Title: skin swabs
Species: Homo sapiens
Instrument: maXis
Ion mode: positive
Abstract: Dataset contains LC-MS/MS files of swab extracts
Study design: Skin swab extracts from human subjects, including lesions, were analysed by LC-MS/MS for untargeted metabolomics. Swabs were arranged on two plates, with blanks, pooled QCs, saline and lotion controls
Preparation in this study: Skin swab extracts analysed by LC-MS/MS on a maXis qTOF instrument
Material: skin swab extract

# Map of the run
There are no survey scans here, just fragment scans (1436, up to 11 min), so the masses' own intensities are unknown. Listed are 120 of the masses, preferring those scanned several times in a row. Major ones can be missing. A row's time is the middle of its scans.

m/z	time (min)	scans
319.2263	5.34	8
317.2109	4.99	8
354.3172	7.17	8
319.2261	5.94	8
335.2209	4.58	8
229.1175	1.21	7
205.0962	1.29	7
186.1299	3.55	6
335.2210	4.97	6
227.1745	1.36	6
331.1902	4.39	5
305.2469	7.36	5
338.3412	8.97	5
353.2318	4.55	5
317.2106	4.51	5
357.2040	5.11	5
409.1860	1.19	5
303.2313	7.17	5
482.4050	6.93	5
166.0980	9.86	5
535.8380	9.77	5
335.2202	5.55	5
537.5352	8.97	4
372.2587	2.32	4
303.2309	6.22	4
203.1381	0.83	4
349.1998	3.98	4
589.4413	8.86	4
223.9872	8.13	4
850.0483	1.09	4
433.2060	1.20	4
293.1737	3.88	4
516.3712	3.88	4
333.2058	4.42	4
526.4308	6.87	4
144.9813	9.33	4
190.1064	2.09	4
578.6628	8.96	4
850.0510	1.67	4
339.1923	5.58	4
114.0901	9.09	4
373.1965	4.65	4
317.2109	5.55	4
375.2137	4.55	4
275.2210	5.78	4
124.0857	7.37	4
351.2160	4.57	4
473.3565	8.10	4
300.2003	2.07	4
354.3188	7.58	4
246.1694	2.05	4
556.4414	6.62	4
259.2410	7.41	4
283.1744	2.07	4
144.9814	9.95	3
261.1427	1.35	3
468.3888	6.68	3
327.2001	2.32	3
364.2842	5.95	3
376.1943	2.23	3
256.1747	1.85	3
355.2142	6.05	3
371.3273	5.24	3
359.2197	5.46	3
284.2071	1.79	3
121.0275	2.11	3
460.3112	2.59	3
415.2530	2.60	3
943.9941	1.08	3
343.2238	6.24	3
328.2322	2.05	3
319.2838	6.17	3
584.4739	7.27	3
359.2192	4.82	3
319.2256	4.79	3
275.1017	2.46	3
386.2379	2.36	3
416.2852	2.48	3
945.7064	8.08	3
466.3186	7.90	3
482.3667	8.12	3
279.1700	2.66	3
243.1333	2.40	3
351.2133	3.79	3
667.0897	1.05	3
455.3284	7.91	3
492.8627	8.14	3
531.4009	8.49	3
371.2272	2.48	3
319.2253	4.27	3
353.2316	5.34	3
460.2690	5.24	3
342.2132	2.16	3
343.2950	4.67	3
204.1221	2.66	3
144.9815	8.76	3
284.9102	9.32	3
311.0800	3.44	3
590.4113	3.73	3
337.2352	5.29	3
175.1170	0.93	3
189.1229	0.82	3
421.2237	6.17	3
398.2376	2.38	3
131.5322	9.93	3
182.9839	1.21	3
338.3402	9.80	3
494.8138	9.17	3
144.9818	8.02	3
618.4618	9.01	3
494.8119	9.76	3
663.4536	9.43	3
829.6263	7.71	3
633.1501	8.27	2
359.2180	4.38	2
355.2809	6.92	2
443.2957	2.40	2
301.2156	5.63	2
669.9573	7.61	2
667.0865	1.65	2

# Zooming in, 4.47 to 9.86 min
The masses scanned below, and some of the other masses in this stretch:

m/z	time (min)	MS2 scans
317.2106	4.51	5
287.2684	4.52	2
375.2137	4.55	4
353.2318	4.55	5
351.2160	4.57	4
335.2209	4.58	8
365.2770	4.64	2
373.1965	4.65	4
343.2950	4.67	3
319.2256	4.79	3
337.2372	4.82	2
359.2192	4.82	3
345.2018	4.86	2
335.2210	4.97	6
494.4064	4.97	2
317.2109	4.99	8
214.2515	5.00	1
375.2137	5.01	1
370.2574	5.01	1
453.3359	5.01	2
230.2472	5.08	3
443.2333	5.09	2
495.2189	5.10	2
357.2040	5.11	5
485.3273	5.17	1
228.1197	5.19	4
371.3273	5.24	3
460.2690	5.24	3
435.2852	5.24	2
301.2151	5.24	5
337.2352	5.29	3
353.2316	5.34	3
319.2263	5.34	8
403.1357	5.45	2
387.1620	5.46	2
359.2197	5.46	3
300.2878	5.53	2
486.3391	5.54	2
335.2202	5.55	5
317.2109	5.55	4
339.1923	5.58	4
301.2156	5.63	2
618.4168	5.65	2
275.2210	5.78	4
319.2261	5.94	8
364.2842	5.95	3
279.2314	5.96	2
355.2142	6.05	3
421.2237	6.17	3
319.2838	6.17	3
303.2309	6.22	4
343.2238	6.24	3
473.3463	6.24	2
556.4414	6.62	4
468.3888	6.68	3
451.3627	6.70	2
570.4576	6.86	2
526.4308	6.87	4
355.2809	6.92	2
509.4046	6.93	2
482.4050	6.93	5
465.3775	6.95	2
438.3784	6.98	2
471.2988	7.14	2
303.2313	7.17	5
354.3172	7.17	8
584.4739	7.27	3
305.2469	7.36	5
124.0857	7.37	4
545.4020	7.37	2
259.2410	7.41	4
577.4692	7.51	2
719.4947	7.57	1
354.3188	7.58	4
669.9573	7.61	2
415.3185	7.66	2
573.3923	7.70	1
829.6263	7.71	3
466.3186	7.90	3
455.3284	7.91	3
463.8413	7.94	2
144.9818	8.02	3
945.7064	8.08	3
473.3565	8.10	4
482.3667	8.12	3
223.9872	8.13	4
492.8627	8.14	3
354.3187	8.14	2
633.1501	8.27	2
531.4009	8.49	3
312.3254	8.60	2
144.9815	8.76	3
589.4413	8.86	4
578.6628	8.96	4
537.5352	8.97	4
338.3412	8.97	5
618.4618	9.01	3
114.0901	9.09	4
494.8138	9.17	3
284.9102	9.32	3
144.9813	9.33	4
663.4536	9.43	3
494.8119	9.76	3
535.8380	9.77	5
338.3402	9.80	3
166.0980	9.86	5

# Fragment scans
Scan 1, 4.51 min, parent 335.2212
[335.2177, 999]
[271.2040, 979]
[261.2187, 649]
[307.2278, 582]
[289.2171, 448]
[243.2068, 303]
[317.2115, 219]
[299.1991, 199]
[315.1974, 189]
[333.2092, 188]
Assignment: The ion is C20H31O4+.
Peak assignments: m/z 261.2187 C18H29O+ (C2H2O3 lost); m/z 271.2040 C19H27O+ (CH2O2 + H2O lost); m/z 289.2171 C19H29O2+ (CH2O2 lost); m/z 299.1991 C20H27O2+ (2 H2O lost); m/z 307.2278 C19H31O3+ (CO lost); m/z 317.2115 C20H29O3+ (H2O lost); m/z 335.2177 C20H31O4+ precursor

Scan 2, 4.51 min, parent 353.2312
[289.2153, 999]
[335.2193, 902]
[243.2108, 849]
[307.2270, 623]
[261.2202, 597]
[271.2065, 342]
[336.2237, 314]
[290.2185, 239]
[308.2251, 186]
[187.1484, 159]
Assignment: The ion is C20H33O5+.
Peak assignments: m/z 187.1484 C14H19+ (C6H14O5 lost); m/z 243.2108 C18H27+ (C2H6O5 lost); m/z 261.2202 C18H29O+ (C2H4O4 lost); m/z 271.2065 C19H27O+; m/z 289.2153 C19H29O2+ (CH2O2 + H2O lost); m/z 307.2270 C19H31O3+ (CH2O2 lost); m/z 335.2193 C20H31O4+ (H2O lost)

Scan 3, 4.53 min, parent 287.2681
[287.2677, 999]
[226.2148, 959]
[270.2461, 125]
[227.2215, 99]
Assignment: C16H35N2O2+; most likely C16H34N2O2 as [M+H]+. No structure assigned.
Candidates for C16H34N2O2 [M+H]+, with the chance of each: N-[2-(2-hydroxyethylamino)ethyl]dodecanamide, CCCCCCCCCCCC(=O)NCCNCCO: 47%; N-(2-aminoethyl)-N-(2-hydroxyethyl)dodecanamide, CCCCCCCCCCCC(=O)N(CCN)CCO: 5%; other: 48%
Peak assignments: m/z 226.2148 C14H28NO+ (C2H7NO lost); m/z 287.2677 C16H35N2O2+ precursor

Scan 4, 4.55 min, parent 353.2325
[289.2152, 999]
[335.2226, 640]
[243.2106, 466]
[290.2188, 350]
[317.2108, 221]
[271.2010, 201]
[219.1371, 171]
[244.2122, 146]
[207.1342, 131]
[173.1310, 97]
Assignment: C20H33O5+; most likely C20H32O5 as [M+H]+. No structure assigned.
Peak assignments: m/z 173.1310 C13H17+ (C7H16O5 lost); m/z 219.1371 C14H19O2+ (C6H14O3 lost); m/z 243.2106 C18H27+ (C2H6O5 lost); m/z 289.2152 C19H29O2+ (CH2O2 + H2O lost); m/z 317.2108 C20H29O3+ (2 H2O lost); m/z 335.2226 C20H31O4+ (H2O lost)

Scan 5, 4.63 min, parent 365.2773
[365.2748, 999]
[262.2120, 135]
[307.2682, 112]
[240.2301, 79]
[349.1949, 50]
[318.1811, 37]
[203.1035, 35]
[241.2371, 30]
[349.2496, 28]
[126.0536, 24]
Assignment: Lauramidopropyl betaine, CCCCCCCCCCCC(=O)NCCC[N+](C)(C)CC(=O)[O-] or a close isomer (C19H38N2O3, [M+Na]+).
Peak assignments: m/z 240.2301 C15H30NO+ (C4H8NNaO2 lost); m/z 262.2120 C15H29NNaO+ (C4H9NO2 lost); m/z 307.2682 C17H36N2NaO+ (C2H2O2 lost); m/z 349.2496 C18H34N2NaO3+ (CH4 lost); m/z 365.2748 C19H38N2NaO3+ precursor

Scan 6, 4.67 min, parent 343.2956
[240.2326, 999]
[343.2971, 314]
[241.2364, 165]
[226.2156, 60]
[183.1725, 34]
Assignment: Comes out with scan 5, and the two masses fit one molecule, C19H38N2O3, as [M+Na]+ there and [M+H]+ here. The ion is then C19H39N2O3+.
Peak assignments: m/z 226.2156 C14H28NO+ (C5H11NO2 lost); m/z 240.2326 C15H30NO+ (C4H9NO2 lost); m/z 343.2971 C19H39N2O3+ precursor

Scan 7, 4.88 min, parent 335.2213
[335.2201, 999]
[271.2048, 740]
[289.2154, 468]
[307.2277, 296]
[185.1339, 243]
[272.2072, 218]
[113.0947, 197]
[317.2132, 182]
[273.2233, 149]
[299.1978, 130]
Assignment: C20H31O4+; most likely C20H30O4 as [M+H]+. No structure assigned.
Candidates for C20H30O4 [M+H]+, with the chance of each: CC(C)C12CCC3(CCC4C(C)(C(=O)O)CCCC4(C)C3=O)C1O2: 6%; CC(C)C(=O)CCC1C(C=O)=CCC2C(C)(C(=O)O)CCCC12C: 4%; other: 90%
Peak assignments: m/z 113.0947 C7H13O+; m/z 185.1339 C14H17+ (C6H14O4 lost); m/z 271.2048 C19H27O+ (CH2O2 + H2O lost); m/z 273.2233 C19H29O+ (CH2O3 lost); m/z 289.2154 C19H29O2+ (CH2O2 lost); m/z 299.1978 C20H27O2+ (2 H2O lost); m/z 307.2277 C19H31O3+ (CO lost); m/z 317.2132 C20H29O3+ (H2O lost); m/z 335.2201 C20H31O4+ precursor

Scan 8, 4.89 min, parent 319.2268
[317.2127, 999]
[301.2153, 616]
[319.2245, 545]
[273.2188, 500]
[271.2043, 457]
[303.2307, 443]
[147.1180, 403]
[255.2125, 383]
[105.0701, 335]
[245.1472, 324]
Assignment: The ion is C20H31O3+.
Peak assignments: m/z 105.0701 C8H9+; m/z 147.1180 C11H15+ (C9H16O3 lost); m/z 255.2125 C19H27+ (CH2O2 + H2O lost); m/z 271.2043 C19H27O+ (CH4O2 lost); m/z 273.2188 C19H29O+ (CH2O2 lost); m/z 301.2153 C20H29O2+ (H2O lost); m/z 319.2245 C20H31O3+ precursor

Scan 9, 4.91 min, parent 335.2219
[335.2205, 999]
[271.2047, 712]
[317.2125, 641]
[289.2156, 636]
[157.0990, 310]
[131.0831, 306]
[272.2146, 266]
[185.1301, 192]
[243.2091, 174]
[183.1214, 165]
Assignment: C20H31O4+; most likely C20H30O4 as [M+H]+. No structure assigned.
Peak assignments: m/z 185.1301 C14H17+ (C6H14O4 lost); m/z 243.2091 C18H27+ (C2H4O4 lost); m/z 271.2047 C19H27O+ (CH2O2 + H2O lost); m/z 289.2156 C19H29O2+ (CH2O2 lost); m/z 317.2125 C20H29O3+ (H2O lost); m/z 335.2205 C20H31O4+ precursor

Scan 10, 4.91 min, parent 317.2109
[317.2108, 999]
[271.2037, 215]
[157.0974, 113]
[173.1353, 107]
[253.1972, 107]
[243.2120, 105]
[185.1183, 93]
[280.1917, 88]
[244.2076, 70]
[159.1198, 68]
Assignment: C20H29O3+; most likely C20H28O3 as [M+H]+. No structure assigned.

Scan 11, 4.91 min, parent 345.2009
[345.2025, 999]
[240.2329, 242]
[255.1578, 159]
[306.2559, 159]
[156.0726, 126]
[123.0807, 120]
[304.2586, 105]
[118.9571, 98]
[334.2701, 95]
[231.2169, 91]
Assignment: The ion is C19H30NaO4+. This ion alone may not settle the call.

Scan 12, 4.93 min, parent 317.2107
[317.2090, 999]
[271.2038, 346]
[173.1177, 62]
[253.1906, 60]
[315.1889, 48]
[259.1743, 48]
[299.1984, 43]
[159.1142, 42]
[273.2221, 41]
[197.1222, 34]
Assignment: C20H29O3+; most likely C20H28O3 as [M+H]+. No structure assigned.
Peak assignments: m/z 173.1177 C9H17O3+ (C11H12 lost); m/z 271.2038 C19H27O+ (CH2O2 lost); m/z 273.2221 C19H29O+ (CO2 lost); m/z 299.1984 C20H27O2+ (H2O lost); m/z 317.2090 C20H29O3+ precursor

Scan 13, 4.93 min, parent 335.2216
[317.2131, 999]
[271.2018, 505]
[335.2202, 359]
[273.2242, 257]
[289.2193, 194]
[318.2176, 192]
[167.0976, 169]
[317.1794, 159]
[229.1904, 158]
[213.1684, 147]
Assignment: C20H31O4+; most likely C20H30O4 as [M+H]+. No structure assigned.

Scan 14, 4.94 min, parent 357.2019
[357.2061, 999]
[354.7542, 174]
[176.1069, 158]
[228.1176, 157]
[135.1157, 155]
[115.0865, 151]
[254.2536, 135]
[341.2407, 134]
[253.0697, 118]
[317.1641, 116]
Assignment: The ion is C20H30NaO4+. This ion alone may not settle the call. Much of the strong signal is not assigned to this ion.

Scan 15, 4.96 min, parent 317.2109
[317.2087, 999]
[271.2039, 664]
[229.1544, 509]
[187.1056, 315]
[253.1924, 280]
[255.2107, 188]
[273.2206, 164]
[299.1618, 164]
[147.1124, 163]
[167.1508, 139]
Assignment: C20H29O3+; most likely C20H28O3 as [M+H]+. No structure assigned.
Peak assignments: m/z 253.1924 C19H25+ (CH2O2 + H2O lost); m/z 255.2107 C19H27+ (CH2O3 lost); m/z 271.2039 C19H27O+ (CH2O2 lost); m/z 273.2206 C19H29O+ (CO2 lost); m/z 317.2087 C20H29O3+ precursor

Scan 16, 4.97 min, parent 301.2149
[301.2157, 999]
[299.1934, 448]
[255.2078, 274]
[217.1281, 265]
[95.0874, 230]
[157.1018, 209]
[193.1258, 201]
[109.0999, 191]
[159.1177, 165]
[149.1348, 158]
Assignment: The ion is C20H29O2+. A better scan would help confirm this.

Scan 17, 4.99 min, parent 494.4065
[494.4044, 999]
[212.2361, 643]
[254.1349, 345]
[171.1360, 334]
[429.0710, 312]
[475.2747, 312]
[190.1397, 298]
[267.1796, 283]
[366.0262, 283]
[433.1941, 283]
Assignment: Ion formula probably C26H56NO7+. A better scan would help confirm this. Much of the strong signal is not assigned to this ion.

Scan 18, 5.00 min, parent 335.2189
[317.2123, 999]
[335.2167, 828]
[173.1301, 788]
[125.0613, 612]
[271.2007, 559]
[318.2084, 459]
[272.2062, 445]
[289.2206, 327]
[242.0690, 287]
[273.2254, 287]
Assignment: Mass differences fit CH2O2 + H2O to 271.2007. Small ions: 125.0613 C7H9O2+. Formula: undetermined. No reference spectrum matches.

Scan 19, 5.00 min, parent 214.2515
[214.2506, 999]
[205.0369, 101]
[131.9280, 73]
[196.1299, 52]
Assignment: Ion formula probably C14H32N+.

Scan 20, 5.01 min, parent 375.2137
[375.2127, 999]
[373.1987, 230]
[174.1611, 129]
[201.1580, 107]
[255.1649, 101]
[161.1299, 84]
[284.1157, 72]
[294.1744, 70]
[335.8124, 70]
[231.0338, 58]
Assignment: Ion formula probably C20H32NaO5+. This ion alone may not settle the call.

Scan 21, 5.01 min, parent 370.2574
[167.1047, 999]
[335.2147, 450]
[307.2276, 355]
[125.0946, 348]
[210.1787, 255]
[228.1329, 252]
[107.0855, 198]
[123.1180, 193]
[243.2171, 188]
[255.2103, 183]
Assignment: Ion formula probably C20H36NO5+. This ion alone may not settle the call.
Peak assignments: m/z 107.0855 C8H11+; m/z 123.1180 C9H15+; m/z 125.0946 C8H13O+; m/z 167.1047 C10H15O2+; m/z 255.2103 C19H27+; m/z 307.2276 C19H31O3+ (CH5NO2 lost)

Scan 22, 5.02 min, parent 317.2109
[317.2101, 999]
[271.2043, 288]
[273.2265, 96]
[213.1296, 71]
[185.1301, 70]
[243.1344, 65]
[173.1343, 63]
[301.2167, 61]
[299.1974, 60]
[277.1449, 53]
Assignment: C20H29O3+; most likely C20H28O3 as [M+H]+. No structure assigned.

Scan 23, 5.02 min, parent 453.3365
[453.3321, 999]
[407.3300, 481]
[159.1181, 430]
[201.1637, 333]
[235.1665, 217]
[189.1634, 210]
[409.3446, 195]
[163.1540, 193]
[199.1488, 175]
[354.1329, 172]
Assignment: The ion is C30H45O3+.
Peak assignments: m/z 159.1181 C12H15+; m/z 189.1634 C14H21+; m/z 199.1488 C15H19+; m/z 201.1637 C15H21+; m/z 235.1665 C15H23O2+; m/z 407.3300 C29H43O+ (CH2O2 lost); m/z 409.3446 C29H45O+ (CO2 lost); m/z 453.3321 C30H45O3+ precursor

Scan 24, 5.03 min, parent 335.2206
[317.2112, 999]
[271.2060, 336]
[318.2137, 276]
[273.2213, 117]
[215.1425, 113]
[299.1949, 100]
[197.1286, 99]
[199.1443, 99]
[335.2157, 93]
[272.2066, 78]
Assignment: C20H31O4+; most likely C20H30O4 as [M+H]+. No structure assigned.
Peak assignments: m/z 215.1425 C15H19O+ (C5H12O3 lost); m/z 271.2060 C19H27O+ (CH2O2 + H2O lost); m/z 273.2213 C19H29O+ (CH2O3 lost); m/z 317.2112 C20H29O3+ (H2O lost)

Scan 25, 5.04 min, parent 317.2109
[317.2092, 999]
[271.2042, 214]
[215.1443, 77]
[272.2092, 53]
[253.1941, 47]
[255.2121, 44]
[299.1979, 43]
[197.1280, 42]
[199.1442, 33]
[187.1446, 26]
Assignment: C20H29O3+; most likely C20H28O3 as [M+H]+. No structure assigned.
Candidates for C20H30O4 [M+H-H2O]+, with the chance of each: CC(C)C1(O)C=C2C(=O)CC3C(C)(C(=O)O)CCCC3(C)C2CC1: 10%; other: 90%
Peak assignments: m/z 215.1443 C15H19O+ (C5H10O2 lost); m/z 253.1941 C19H25+ (CH2O2 + H2O lost); m/z 255.2121 C19H27+ (CH2O3 lost); m/z 271.2042 C19H27O+ (CH2O2 lost); m/z 299.1979 C20H27O2+ (H2O lost); m/z 317.2092 C20H29O3+ precursor

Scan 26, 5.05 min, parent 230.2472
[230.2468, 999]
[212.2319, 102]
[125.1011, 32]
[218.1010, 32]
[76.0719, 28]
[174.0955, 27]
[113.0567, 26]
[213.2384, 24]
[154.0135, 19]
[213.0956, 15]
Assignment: The ion is C14H32NO+. A better scan would help confirm this.

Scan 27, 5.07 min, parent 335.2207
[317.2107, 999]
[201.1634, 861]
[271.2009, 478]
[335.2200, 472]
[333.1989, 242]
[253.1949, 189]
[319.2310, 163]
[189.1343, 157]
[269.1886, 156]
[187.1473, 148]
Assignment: C20H31O4+; most likely C20H30O4 as [M+H]+. No structure assigned.
Peak assignments: m/z 187.1473 C14H19+ (C6H12O4 lost); m/z 201.1634 C15H21+ (C5H10O4 lost); m/z 253.1949 C19H25+; m/z 269.1886 C19H25O+; m/z 317.2107 C20H29O3+ (H2O lost); m/z 335.2200 C20H31O4+ precursor

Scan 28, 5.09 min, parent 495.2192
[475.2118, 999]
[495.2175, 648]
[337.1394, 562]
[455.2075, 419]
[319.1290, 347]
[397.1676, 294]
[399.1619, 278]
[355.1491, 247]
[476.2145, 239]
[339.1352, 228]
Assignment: Tentatively fluocinonide, CC(=O)OCC(=O)C12OC(C)(C)OC1CC1C3CC(F)C4=CC(=O)C=CC4(C)C3(F)C(O)CC12C (C26H32F2O7, [M+H]+). Likely class: Steroids and steroid derivatives.
Candidates for C26H32F2O7 [M+H]+, with the chance of each: fluocinonide, CC(=O)OCC(=O)C12OC(C)(C)OC1CC1C3CC(F)C4=CC(=O)C=CC4(C)C3(F)C(O)CC12C: 61%; other: 39%
Peak assignments: m/z 475.2118 C26H32FO7+ (HF lost); m/z 495.2175 C26H33F2O7+ precursor

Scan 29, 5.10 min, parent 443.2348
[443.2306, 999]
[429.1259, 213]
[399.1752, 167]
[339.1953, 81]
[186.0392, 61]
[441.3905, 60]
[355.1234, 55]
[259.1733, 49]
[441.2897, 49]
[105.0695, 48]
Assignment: Ion formula probably C28H31N2O3+. A better scan would help confirm this.

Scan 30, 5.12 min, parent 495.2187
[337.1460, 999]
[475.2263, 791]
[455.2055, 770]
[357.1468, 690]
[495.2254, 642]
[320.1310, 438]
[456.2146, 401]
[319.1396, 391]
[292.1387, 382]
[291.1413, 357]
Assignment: Mass differences fit C8H13NO5 to 292.1387. Formula: undetermined. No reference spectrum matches.

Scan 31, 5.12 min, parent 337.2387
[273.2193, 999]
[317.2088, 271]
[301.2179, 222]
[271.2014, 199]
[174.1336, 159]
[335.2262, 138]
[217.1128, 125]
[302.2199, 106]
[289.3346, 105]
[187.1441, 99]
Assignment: Ion formula probably C20H33O4+.
Peak assignments: m/z 273.2193 C19H29O+ (CH2O2 + H2O lost); m/z 301.2179 C20H29O2+ (2 H2O lost)

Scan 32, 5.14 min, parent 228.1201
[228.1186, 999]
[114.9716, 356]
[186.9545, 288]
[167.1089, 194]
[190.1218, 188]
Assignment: Ion formula probably C9H19NNaO4+. This ion alone may not settle the call.

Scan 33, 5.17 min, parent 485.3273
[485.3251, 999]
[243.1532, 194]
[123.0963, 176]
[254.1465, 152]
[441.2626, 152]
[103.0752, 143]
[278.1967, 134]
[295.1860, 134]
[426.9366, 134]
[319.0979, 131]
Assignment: Formula: undetermined. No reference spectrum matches.

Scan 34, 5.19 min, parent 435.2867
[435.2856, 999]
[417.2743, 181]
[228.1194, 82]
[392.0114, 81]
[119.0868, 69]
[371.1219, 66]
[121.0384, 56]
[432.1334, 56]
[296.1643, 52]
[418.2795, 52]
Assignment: Mass differences fit H2O to 417.2743. Formula: undetermined. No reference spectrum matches.

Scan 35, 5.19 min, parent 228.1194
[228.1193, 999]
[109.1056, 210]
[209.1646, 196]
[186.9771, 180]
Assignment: Ion formula probably C9H19NNaO4+. This ion alone may not settle the call.

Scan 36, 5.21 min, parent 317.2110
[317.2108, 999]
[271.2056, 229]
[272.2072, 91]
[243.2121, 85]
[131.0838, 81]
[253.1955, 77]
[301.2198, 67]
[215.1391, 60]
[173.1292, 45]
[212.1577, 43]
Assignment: The ion is C20H29O3+.

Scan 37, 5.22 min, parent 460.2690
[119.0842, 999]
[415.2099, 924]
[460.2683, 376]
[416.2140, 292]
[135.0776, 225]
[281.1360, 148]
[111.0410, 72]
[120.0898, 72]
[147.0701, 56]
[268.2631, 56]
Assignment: Ion formula probably C26H38NO6+.
Peak assignments: m/z 119.0842 C9H11+; m/z 281.1360 C15H21O5+ (C11H17NO lost); m/z 415.2099 C24H31O6+ (C2H7N lost); m/z 460.2683 C26H38NO6+ precursor

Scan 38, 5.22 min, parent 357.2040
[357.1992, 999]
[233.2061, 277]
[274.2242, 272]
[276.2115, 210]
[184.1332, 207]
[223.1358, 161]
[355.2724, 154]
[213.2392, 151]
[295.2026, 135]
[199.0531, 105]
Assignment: Ion formula probably C20H30NaO4+. A better scan would help confirm this. Much of the strong signal is not assigned to this ion.

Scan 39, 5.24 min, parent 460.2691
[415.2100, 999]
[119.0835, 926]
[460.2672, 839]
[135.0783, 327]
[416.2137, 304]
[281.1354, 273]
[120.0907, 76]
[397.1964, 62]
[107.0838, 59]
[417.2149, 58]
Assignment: Ion formula probably C26H38NO6+.
Peak assignments: m/z 107.0838 C8H11+; m/z 119.0835 C9H11+; m/z 281.1354 C15H21O5+ (C11H17NO lost); m/z 397.1964 C24H29O5+; m/z 415.2100 C24H31O6+ (C2H7N lost); m/z 460.2672 C26H38NO6+ precursor

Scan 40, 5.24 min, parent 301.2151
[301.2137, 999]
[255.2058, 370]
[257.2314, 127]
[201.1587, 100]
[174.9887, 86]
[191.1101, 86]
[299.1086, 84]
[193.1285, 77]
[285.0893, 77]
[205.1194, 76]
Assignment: Ion formula probably C20H29O2+.

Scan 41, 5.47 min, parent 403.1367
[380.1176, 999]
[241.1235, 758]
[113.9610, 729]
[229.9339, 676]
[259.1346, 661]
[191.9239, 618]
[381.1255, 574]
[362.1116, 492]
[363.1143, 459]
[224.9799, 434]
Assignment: Formula: undetermined. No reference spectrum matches.

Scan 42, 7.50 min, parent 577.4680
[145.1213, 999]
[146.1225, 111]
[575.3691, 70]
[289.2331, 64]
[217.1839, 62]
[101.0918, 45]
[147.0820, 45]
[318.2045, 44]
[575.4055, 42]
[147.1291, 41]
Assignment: Ion formula probably C32H65O8+.
Candidates for C32H64O8 [M+H]+, with the chance of each: 1,6,11,16,21,26,31,36-octaoxacyclotetracontane, C1CCOCCCCOCCCCOCCCCOCCCCOCCCCOCCCCOCCCCOC1: 12%; other: 88%
Peak assignments: m/z 145.1213 C8H17O2+; m/z 147.0820 C10H11O+

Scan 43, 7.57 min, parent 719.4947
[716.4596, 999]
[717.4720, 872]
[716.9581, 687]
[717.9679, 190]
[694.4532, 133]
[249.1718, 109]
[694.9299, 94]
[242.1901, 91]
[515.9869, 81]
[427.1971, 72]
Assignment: Ion formula probably C36H72NaO12+.

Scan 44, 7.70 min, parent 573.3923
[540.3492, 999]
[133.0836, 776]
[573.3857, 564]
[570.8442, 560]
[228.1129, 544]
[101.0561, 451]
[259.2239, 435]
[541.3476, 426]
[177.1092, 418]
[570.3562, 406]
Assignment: Formula: undetermined. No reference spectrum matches.

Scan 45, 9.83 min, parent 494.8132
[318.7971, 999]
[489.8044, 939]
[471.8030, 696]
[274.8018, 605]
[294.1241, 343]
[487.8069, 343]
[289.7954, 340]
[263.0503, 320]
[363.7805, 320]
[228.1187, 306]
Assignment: Formula: undetermined. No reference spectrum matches.

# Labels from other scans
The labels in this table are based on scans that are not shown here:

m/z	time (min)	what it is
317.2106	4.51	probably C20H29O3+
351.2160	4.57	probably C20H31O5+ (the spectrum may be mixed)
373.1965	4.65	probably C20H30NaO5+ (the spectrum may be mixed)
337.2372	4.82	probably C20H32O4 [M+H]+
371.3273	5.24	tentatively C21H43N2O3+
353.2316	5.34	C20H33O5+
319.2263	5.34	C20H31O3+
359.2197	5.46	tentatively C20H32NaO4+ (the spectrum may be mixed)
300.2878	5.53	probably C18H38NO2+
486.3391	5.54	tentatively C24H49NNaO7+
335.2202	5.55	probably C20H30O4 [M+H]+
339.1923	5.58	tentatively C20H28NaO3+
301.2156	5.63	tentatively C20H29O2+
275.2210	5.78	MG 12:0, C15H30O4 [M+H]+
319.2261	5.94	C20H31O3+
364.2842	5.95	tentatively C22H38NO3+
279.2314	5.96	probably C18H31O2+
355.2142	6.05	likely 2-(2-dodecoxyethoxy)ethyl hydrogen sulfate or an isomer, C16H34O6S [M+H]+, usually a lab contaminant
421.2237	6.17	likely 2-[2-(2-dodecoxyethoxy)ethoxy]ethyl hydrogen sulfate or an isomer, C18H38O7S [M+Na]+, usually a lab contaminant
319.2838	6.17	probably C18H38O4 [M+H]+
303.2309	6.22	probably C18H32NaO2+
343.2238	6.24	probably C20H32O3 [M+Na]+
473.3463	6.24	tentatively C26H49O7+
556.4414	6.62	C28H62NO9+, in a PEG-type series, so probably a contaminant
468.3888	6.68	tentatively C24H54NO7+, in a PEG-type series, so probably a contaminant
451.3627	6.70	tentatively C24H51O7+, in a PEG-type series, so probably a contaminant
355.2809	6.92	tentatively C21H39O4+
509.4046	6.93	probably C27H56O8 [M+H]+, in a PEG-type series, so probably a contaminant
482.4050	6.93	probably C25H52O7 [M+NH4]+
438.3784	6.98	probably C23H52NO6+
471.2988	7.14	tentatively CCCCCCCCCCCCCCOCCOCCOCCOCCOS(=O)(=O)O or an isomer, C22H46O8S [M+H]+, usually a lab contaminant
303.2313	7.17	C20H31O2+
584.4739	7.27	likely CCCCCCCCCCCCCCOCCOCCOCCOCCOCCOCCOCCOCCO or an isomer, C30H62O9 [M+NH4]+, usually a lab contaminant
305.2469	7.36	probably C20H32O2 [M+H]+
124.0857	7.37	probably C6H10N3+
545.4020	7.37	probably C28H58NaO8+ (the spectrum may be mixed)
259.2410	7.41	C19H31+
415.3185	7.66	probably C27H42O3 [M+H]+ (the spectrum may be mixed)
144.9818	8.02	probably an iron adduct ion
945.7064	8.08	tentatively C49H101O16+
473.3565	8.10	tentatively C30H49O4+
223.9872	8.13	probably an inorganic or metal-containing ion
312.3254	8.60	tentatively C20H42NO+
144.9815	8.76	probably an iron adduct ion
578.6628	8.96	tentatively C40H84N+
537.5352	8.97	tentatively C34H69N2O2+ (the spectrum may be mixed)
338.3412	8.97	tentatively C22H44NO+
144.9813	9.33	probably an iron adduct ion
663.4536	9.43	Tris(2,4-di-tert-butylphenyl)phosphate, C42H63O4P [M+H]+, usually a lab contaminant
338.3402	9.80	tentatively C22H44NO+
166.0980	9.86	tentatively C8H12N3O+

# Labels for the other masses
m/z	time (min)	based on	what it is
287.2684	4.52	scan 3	probably C16H34N2O2 [M+H]+
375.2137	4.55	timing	probably [M+Na]+ of the molecule that gives 353.2318 (C20H32O5)
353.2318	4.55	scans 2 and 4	probably C20H32O5 [M+H]+
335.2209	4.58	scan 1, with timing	probably [M+H-H2O]+ of the molecule that gives 353.2318 (C20H32O5)
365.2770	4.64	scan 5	Lauramidopropyl betaine or an isomer, C19H38N2O3 [M+Na]+, usually a lab contaminant
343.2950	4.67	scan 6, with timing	probably [M+H]+ of the molecule that gives 365.2770 (Lauramidopropyl betaine or an isomer), usually a lab contaminant
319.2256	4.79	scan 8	C20H31O3+
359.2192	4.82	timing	probably [M+Na]+ of the molecule that gives 337.2372 (C20H32O4)
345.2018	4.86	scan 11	probably C19H30NaO4+
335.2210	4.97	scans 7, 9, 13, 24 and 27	probably C20H30O4 [M+H]+
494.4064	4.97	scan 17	tentatively C26H56NO7+ (the spectrum may be mixed), in a PEG-type series, so probably a contaminant
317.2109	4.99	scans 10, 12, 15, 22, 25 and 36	probably C20H28O3 [M+H]+
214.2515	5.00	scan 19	tentatively C14H32N+
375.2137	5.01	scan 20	tentatively C20H32NaO5+
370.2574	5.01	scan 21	tentatively C20H36NO5+
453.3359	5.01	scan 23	C30H45O3+
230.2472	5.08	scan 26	probably C14H32NO+
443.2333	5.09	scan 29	tentatively C28H31N2O3+
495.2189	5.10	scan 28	tentatively fluocinonide, C26H32F2O7 [M+H]+
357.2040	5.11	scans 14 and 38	probably C20H30NaO4+ (the spectrum may be mixed)
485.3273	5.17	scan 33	unknown
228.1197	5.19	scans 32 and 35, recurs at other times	tentatively C9H19NNaO4+ (perhaps background, or a peak's tail)
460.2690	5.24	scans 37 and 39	tentatively C26H38NO6+
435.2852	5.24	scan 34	unknown
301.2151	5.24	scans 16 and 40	probably C20H29O2+
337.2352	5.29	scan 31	tentatively C20H33O4+
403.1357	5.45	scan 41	unknown
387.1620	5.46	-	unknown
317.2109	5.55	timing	probably [M+H-H2O]+ of the molecule that gives 335.2202 (C20H30O4)
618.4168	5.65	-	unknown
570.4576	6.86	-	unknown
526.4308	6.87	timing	probably [M+NH4]+ of the molecule that gives 509.4046 (C27H56O8), in a PEG-type series, so probably a contaminant
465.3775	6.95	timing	probably [M+H]+ of the molecule that gives 482.4050 (C25H52O7)
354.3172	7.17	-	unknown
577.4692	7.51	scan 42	tentatively C32H65O8+
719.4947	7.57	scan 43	tentatively C36H72NaO12+
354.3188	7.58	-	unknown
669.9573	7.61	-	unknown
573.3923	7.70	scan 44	unknown
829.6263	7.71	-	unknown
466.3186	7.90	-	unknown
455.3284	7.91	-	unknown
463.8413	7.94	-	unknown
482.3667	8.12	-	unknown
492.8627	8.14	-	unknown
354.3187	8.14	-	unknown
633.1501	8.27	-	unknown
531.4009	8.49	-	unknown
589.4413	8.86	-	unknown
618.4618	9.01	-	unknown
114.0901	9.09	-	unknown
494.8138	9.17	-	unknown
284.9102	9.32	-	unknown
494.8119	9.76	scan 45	unknown
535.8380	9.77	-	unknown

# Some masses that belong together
- At 4.55 min, 3 masses probably come from one molecule, C20H32O5: 353.2318 [M+H]+, 375.2137 [M+Na]+ and 335.2209 [M+H-H2O]+.
- At 4.64 min, 2 masses probably come from one molecule, Lauramidopropyl betaine or an isomer (C19H38N2O3), usually a lab contaminant: 365.2770 [M+Na]+ and 343.2950 [M+H]+.
- At 4.82 min, 2 masses probably come from one molecule, C20H32O4: 337.2372 [M+H]+ and 359.2192 [M+Na]+.
- At 5.55 min, 2 masses probably come from one molecule, C20H30O4: 335.2202 [M+H]+ and 317.2109 [M+H-H2O]+.
- At 6.93 min, 2 masses probably come from one molecule, C27H56O8, in a PEG-type series, so probably a contaminant: 509.4046 [M+H]+ and 526.4308 [M+NH4]+.
- At 6.93 min, 2 masses probably come from one molecule, C25H52O7: 482.4050 [M+NH4]+ and 465.3775 [M+H]+.